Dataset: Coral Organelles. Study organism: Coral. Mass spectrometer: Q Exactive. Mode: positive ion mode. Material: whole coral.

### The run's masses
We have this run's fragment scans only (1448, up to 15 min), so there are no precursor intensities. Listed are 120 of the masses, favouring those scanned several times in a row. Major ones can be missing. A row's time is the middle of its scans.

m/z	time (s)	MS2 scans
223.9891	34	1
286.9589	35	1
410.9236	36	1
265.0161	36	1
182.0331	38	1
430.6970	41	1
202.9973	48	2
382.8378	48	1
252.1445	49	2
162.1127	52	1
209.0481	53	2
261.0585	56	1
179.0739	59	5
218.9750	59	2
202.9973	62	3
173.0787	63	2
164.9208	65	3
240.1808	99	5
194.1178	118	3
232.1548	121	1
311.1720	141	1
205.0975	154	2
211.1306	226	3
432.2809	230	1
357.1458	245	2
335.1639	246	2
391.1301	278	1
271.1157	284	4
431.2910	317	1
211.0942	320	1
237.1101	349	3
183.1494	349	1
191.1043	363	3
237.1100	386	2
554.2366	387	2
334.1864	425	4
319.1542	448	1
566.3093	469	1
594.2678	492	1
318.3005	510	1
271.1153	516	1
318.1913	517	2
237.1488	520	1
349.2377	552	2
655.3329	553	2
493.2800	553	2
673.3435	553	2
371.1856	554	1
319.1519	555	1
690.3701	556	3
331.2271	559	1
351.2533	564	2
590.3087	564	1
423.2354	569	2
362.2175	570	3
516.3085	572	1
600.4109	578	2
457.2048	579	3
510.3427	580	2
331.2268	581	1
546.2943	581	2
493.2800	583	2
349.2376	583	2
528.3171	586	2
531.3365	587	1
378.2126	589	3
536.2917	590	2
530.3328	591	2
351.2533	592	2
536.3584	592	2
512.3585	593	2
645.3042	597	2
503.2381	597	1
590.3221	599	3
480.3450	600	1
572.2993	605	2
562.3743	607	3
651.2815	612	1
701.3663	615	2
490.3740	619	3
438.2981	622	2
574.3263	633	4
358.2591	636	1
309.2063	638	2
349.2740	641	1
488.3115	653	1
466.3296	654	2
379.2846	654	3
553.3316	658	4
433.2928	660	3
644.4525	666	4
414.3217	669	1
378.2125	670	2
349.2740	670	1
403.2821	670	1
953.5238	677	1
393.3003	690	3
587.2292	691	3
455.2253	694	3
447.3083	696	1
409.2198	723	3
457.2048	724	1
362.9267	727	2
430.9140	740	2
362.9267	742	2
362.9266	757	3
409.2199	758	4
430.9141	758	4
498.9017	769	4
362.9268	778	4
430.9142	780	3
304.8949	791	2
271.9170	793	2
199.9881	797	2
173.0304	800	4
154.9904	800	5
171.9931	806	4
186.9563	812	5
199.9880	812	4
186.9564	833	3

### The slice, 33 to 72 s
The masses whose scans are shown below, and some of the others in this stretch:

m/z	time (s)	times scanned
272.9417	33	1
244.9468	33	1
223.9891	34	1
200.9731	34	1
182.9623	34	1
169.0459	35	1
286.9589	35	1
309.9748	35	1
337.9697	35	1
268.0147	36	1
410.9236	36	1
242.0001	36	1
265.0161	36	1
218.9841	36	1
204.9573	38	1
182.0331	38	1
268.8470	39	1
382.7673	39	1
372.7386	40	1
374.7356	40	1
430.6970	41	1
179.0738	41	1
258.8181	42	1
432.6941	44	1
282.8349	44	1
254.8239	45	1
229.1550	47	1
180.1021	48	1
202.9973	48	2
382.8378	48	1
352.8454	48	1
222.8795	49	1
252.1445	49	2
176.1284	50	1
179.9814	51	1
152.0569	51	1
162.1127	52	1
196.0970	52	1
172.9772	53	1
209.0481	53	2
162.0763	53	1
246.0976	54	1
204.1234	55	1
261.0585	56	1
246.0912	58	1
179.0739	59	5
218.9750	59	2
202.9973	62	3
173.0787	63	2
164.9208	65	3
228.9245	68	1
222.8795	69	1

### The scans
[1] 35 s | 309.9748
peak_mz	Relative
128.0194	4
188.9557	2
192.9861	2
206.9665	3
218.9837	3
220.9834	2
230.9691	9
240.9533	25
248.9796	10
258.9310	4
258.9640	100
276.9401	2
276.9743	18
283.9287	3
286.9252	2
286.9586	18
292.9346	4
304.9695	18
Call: Likely inorganic or metal-containing ion.

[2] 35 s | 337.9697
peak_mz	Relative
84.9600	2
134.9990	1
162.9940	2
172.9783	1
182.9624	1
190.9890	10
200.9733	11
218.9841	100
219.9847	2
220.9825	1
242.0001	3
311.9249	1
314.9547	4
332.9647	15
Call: Likely inorganic or metal-containing ion.

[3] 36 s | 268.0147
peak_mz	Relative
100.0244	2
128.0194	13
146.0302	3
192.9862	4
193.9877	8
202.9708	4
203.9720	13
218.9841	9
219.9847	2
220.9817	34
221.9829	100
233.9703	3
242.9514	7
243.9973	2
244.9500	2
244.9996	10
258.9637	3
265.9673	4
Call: Likely inorganic or metal-containing ion.

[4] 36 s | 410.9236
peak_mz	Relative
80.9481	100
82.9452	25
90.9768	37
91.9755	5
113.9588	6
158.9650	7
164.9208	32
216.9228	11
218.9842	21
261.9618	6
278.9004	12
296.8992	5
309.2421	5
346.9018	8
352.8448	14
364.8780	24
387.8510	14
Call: Likely inorganic or metal-containing ion.

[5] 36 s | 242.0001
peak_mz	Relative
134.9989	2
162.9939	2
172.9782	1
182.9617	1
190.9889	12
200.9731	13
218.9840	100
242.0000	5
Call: Likely inorganic or metal-containing ion.

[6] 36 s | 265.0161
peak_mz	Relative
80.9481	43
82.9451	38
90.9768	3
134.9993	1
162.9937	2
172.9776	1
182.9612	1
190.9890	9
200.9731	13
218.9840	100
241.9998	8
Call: Likely inorganic or metal-containing ion.

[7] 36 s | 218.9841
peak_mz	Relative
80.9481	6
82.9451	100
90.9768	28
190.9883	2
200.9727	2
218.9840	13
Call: Likely inorganic or metal-containing ion.

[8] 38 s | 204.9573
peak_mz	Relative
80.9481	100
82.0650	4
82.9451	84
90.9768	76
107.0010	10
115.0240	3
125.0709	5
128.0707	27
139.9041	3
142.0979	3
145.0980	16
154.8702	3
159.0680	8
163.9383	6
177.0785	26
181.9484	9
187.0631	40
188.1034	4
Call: Likely inorganic or metal-containing ion.

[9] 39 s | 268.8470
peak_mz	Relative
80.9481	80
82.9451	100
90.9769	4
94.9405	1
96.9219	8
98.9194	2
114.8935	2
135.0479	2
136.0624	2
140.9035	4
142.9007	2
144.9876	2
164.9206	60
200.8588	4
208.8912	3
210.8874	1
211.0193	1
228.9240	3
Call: Likely inorganic or metal-containing ion.

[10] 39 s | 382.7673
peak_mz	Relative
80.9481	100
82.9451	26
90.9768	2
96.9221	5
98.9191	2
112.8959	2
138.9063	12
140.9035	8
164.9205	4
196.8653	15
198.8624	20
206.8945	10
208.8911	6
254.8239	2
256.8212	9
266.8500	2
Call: Likely inorganic or metal-containing ion.

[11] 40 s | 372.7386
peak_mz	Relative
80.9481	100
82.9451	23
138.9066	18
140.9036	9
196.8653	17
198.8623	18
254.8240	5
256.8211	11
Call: Likely inorganic or metal-containing ion.

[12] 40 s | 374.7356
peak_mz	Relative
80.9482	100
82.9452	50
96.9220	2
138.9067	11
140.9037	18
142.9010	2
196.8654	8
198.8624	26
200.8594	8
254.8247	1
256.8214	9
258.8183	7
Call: Likely inorganic or metal-containing ion.

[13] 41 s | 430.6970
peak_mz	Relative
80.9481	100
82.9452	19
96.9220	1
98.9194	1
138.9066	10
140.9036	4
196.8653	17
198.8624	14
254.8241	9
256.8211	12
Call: Likely inorganic or metal-containing ion.

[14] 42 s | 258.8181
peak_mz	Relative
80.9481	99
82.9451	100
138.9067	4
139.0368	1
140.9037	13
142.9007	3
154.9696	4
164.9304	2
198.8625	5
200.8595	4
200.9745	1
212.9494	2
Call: Likely inorganic or metal-containing ion.

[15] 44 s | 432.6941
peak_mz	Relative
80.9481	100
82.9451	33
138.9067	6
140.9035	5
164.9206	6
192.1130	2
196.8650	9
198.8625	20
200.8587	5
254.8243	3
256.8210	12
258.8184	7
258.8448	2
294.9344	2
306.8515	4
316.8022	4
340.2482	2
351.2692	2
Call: Likely inorganic or metal-containing ion.

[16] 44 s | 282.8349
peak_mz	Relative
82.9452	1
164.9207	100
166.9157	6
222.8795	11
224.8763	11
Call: Likely inorganic or metal-containing ion.

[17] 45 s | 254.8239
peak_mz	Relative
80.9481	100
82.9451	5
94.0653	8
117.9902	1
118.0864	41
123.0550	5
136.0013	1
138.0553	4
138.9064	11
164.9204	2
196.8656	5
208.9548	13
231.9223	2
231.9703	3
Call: Likely inorganic or metal-containing ion.

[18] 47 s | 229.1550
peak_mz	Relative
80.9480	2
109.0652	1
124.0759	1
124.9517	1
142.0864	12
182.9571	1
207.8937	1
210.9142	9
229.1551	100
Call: [M+H]+ of C11H20N2O3; best candidate, uncertain: Tmap, CC(C(=O)N1CCCC1C(=O)[O-])[N+](C)(C)C. This scan alone may not settle the call.
Fragment ions: 229.1551: C11H21N2O3+ precursor; 142.0864: C7H12NO2+; 124.0759: C7H10NO+; 109.0652: C7H9O+
Ranked candidates for C11H20N2O3 [M+H]+: 0.67 Tmap, CC(C(=O)N1CCCC1C(=O)[O-])[N+](C)(C)C; 0.33 not listed

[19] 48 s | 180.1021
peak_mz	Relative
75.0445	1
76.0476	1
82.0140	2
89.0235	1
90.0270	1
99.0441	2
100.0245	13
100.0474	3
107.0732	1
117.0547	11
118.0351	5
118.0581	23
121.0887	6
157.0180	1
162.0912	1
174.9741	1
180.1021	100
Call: Best ion formula, uncertain: C10H14NO2+.

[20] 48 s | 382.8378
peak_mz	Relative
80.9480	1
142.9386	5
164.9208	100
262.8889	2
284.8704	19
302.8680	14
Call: Likely inorganic or metal-containing ion.

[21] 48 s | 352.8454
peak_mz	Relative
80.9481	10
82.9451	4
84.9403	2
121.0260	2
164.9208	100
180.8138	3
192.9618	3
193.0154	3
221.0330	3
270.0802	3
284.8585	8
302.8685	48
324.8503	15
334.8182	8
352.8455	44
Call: Likely inorganic or metal-containing ion.

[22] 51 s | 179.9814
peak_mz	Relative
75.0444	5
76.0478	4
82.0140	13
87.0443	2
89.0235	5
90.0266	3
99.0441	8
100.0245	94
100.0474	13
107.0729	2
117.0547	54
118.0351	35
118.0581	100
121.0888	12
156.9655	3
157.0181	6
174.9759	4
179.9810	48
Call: Mass differences fit SO3 to 100.0245. No confident formula. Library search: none.

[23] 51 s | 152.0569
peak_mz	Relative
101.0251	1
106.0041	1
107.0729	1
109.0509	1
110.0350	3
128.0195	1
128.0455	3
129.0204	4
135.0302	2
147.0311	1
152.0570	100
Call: Composition C5H6N5O+; not identified further.

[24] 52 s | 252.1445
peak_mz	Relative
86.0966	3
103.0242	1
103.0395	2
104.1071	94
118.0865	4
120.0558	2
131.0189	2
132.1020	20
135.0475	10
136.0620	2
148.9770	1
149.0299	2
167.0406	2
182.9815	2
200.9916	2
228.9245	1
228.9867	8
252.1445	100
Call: Small ions: 132.1020 C6H14NO2+, 104.1071 C5H14NO+. Often a marker: 104.1071 (choline); isomers are possible. Ranked ion formulas (unconfirmed): C10H22NO6+, score 0.71. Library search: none.

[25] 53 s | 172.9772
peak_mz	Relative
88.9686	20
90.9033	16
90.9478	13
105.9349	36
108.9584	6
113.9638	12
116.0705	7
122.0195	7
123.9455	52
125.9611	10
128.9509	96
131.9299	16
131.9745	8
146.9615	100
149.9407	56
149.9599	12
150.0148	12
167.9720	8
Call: Likely inorganic or metal-containing ion.

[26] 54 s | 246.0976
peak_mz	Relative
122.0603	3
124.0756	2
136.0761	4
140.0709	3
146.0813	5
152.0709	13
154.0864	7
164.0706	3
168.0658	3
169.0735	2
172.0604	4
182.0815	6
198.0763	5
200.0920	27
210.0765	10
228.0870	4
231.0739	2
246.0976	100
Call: [M+H]+ of C10H15NO6; best candidate, uncertain: Mycosporine glycine, COC1=C(NCC(=O)O)CC(O)(CO)CC1=O.
Fragment ions: 246.0976: C10H16NO6+ precursor; 228.0870: C10H14NO5+; 210.0765: C10H12NO4+; 200.0920: C9H14NO4+; 198.0763: C9H12NO4+; 182.0815: C9H12NO3+; 172.0604: C7H10NO4+; 168.0658: C8H10NO3+; 164.0706: C9H10NO2+; 154.0864: C8H12NO2+; 152.0709: C8H10NO2+; 146.0813: C6H12NO3+; 140.0709: C7H10NO2+; 136.0761: C8H10NO+; 124.0756: C7H10NO+; 122.0603: C7H8NO+
Ranked candidates for C10H15NO6 [M+H]+: 0.53 Mycosporine glycine, COC1=C(NCC(=O)O)CC(O)(CO)CC1=O; 0.47 not listed

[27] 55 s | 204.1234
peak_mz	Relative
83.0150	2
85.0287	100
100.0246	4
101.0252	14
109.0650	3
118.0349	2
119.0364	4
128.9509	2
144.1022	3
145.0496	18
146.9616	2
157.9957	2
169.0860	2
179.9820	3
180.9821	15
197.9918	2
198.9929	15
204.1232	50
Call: Composition C9H18NO4+; not identified further. This scan alone may not settle the call.
Fragment ions: 204.1232: C9H18NO4+ precursor; 145.0496: C6H9O4+; 85.0287: C4H5O2+
Ranked candidates for C9H18NO4 [M]+: 0.05 [(2R)-4-acetyloxy-2-hydroxy-4-oxobutyl]-trimethylazanium, CC(=O)OC(=O)CC(O)C[N+](C)(C)C; 0.05 C[N+](C)(C)CC(O)CC(=O)OCC=O (in silico); 0.90 not listed

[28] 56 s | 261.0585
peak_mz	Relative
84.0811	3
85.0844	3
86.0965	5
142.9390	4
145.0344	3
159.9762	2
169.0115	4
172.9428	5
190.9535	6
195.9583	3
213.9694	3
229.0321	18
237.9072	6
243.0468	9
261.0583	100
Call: Mass differences fit H2O to 243.0468, CH4O to 229.0321. No confident formula. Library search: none.

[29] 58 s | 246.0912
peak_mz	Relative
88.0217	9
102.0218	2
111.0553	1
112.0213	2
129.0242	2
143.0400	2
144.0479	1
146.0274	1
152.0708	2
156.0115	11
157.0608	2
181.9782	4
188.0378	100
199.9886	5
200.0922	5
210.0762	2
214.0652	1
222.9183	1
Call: Ranked ion formulas (unconfirmed): C9H16N3O3S+, score 0.28. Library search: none.

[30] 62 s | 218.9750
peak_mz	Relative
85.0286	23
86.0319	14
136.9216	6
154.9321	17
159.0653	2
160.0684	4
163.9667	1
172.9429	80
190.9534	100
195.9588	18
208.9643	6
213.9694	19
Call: Likely inorganic or metal-containing ion.

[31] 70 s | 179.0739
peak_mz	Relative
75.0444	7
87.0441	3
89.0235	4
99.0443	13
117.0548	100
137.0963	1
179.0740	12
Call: [M]+ of C7H15O3S: (4-carboxy-3-hydroxybutyl)-dimethylsulfanium, C[S+](C)CCC(O)CC(=O)O, or an isomer much like it.
Fragment ions: 179.0740: C7H15O3S+ precursor; 117.0548: C5H9O3+; 99.0443: C5H7O2+; 89.0235: C3H5O3+; 75.0444: C3H7O2+

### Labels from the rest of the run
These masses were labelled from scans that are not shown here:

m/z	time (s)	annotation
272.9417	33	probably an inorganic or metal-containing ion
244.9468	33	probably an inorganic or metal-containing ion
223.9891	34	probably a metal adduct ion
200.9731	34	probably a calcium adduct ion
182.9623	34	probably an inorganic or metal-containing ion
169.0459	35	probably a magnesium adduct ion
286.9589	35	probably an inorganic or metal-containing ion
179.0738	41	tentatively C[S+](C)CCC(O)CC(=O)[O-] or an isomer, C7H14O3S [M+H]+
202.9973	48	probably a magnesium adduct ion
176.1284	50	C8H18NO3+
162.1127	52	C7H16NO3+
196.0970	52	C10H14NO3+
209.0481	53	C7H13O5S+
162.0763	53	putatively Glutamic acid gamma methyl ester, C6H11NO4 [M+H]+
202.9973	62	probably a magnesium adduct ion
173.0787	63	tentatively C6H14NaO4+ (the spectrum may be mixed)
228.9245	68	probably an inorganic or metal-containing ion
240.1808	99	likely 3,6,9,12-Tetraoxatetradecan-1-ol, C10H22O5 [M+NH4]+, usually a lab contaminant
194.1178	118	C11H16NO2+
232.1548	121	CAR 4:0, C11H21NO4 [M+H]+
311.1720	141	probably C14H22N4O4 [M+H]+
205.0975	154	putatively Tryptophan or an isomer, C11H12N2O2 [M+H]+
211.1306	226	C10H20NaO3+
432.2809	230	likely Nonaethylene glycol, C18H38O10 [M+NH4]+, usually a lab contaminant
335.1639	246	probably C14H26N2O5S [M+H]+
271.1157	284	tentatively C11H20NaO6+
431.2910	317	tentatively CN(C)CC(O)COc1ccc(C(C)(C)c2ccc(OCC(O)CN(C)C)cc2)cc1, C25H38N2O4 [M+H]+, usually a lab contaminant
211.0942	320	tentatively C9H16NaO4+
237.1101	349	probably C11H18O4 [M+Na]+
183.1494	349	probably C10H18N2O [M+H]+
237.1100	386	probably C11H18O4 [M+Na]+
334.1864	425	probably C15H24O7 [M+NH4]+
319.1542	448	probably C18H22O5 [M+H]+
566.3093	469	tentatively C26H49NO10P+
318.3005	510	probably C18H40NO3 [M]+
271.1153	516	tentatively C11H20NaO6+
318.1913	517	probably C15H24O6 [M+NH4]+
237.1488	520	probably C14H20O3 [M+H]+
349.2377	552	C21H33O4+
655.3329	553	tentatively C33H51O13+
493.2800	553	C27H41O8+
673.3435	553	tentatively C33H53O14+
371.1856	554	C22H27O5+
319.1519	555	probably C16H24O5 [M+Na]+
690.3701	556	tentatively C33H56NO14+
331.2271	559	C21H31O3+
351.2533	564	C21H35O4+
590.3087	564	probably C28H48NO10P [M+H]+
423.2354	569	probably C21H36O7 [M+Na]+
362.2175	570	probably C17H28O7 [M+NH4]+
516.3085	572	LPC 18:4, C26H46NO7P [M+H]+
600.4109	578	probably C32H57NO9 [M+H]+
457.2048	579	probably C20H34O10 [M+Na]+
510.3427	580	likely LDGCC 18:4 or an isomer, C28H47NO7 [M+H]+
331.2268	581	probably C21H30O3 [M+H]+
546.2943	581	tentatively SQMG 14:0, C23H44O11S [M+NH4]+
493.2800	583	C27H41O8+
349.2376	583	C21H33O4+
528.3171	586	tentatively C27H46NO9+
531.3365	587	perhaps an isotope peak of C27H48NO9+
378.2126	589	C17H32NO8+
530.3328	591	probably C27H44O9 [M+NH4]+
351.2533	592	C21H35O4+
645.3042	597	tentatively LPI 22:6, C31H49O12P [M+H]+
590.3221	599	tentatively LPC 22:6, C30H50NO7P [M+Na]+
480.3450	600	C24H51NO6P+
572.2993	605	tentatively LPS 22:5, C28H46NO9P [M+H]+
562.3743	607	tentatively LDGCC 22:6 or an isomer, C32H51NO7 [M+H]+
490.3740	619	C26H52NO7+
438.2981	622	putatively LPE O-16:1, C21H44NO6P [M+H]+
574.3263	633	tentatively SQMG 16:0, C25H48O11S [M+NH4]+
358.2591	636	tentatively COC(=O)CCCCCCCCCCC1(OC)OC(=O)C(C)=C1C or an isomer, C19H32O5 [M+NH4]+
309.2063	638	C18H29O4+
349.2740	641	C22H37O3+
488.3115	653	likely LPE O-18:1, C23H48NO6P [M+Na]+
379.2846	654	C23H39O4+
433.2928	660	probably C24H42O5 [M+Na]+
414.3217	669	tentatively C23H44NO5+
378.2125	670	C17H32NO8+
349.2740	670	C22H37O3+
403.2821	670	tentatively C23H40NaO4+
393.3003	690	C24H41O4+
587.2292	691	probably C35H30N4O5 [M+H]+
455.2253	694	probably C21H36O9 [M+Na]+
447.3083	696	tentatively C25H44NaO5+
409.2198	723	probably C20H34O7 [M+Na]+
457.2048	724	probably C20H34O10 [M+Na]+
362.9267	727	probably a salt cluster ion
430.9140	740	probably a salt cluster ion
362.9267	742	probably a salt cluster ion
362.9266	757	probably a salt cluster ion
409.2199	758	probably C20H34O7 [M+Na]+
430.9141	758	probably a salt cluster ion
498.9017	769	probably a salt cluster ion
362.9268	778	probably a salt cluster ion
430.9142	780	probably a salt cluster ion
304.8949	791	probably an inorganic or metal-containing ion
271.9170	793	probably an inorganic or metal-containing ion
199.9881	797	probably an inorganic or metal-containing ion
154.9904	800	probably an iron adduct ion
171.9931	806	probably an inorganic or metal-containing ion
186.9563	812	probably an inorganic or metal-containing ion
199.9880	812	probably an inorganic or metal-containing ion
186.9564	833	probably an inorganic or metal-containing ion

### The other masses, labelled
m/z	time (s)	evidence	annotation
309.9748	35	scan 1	probably an inorganic or metal-containing ion
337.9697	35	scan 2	probably an inorganic or metal-containing ion
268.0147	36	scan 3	probably an inorganic or metal-containing ion
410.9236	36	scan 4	probably an inorganic or metal-containing ion
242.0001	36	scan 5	probably an inorganic or metal-containing ion
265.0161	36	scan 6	probably an inorganic or metal-containing ion
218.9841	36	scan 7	probably an inorganic or metal-containing ion
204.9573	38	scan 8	probably an inorganic or metal-containing ion
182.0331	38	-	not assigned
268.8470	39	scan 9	probably an inorganic or metal-containing ion
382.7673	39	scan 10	probably an inorganic or metal-containing ion
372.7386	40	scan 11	probably an inorganic or metal-containing ion
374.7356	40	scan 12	probably an inorganic or metal-containing ion
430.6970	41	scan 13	probably an inorganic or metal-containing ion
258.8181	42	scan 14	probably an inorganic or metal-containing ion
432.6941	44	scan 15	probably an inorganic or metal-containing ion
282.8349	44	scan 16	probably an inorganic or metal-containing ion
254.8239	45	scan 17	probably an inorganic or metal-containing ion
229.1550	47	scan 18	tentatively Tmap, C11H20N2O3 [M+H]+
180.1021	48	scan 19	tentatively C10H14NO2+
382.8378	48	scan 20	probably an inorganic or metal-containing ion
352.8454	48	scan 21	probably an inorganic or metal-containing ion
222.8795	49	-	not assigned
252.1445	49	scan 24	not assigned
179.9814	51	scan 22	not assigned
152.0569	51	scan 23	probably C5H6N5O+
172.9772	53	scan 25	probably an inorganic or metal-containing ion
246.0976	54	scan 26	tentatively Mycosporine glycine, C10H15NO6 [M+H]+
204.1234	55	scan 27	probably C9H18NO4+
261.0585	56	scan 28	not assigned
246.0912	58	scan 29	not assigned
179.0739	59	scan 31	(4-carboxy-3-hydroxybutyl)-dimethylsulfanium or an isomer, C7H15O3S [M]+
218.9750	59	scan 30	probably an inorganic or metal-containing ion
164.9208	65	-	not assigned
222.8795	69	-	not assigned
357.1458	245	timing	probably [M+Na]+ of the molecule that gives 335.1639 (C14H26N2O5S)
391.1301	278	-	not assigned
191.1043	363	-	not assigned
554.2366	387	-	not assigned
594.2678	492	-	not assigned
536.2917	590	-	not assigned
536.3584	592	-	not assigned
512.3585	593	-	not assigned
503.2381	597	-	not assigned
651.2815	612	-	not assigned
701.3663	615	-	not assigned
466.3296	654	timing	probably [M+H]+ of the molecule that gives 488.3115 (likely LPE O-18:1)
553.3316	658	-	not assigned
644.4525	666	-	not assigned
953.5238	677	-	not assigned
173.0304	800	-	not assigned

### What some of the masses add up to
- At 246 s, 2 masses probably come from one molecule, C14H26N2O5S: 335.1639 [M+H]+ and 357.1458 [M+Na]+.
- At 653 s, 2 masses probably come from one molecule, likely LPE O-18:1 (C23H48NO6P): 488.3115 [M+Na]+ and 466.3296 [M+H]+.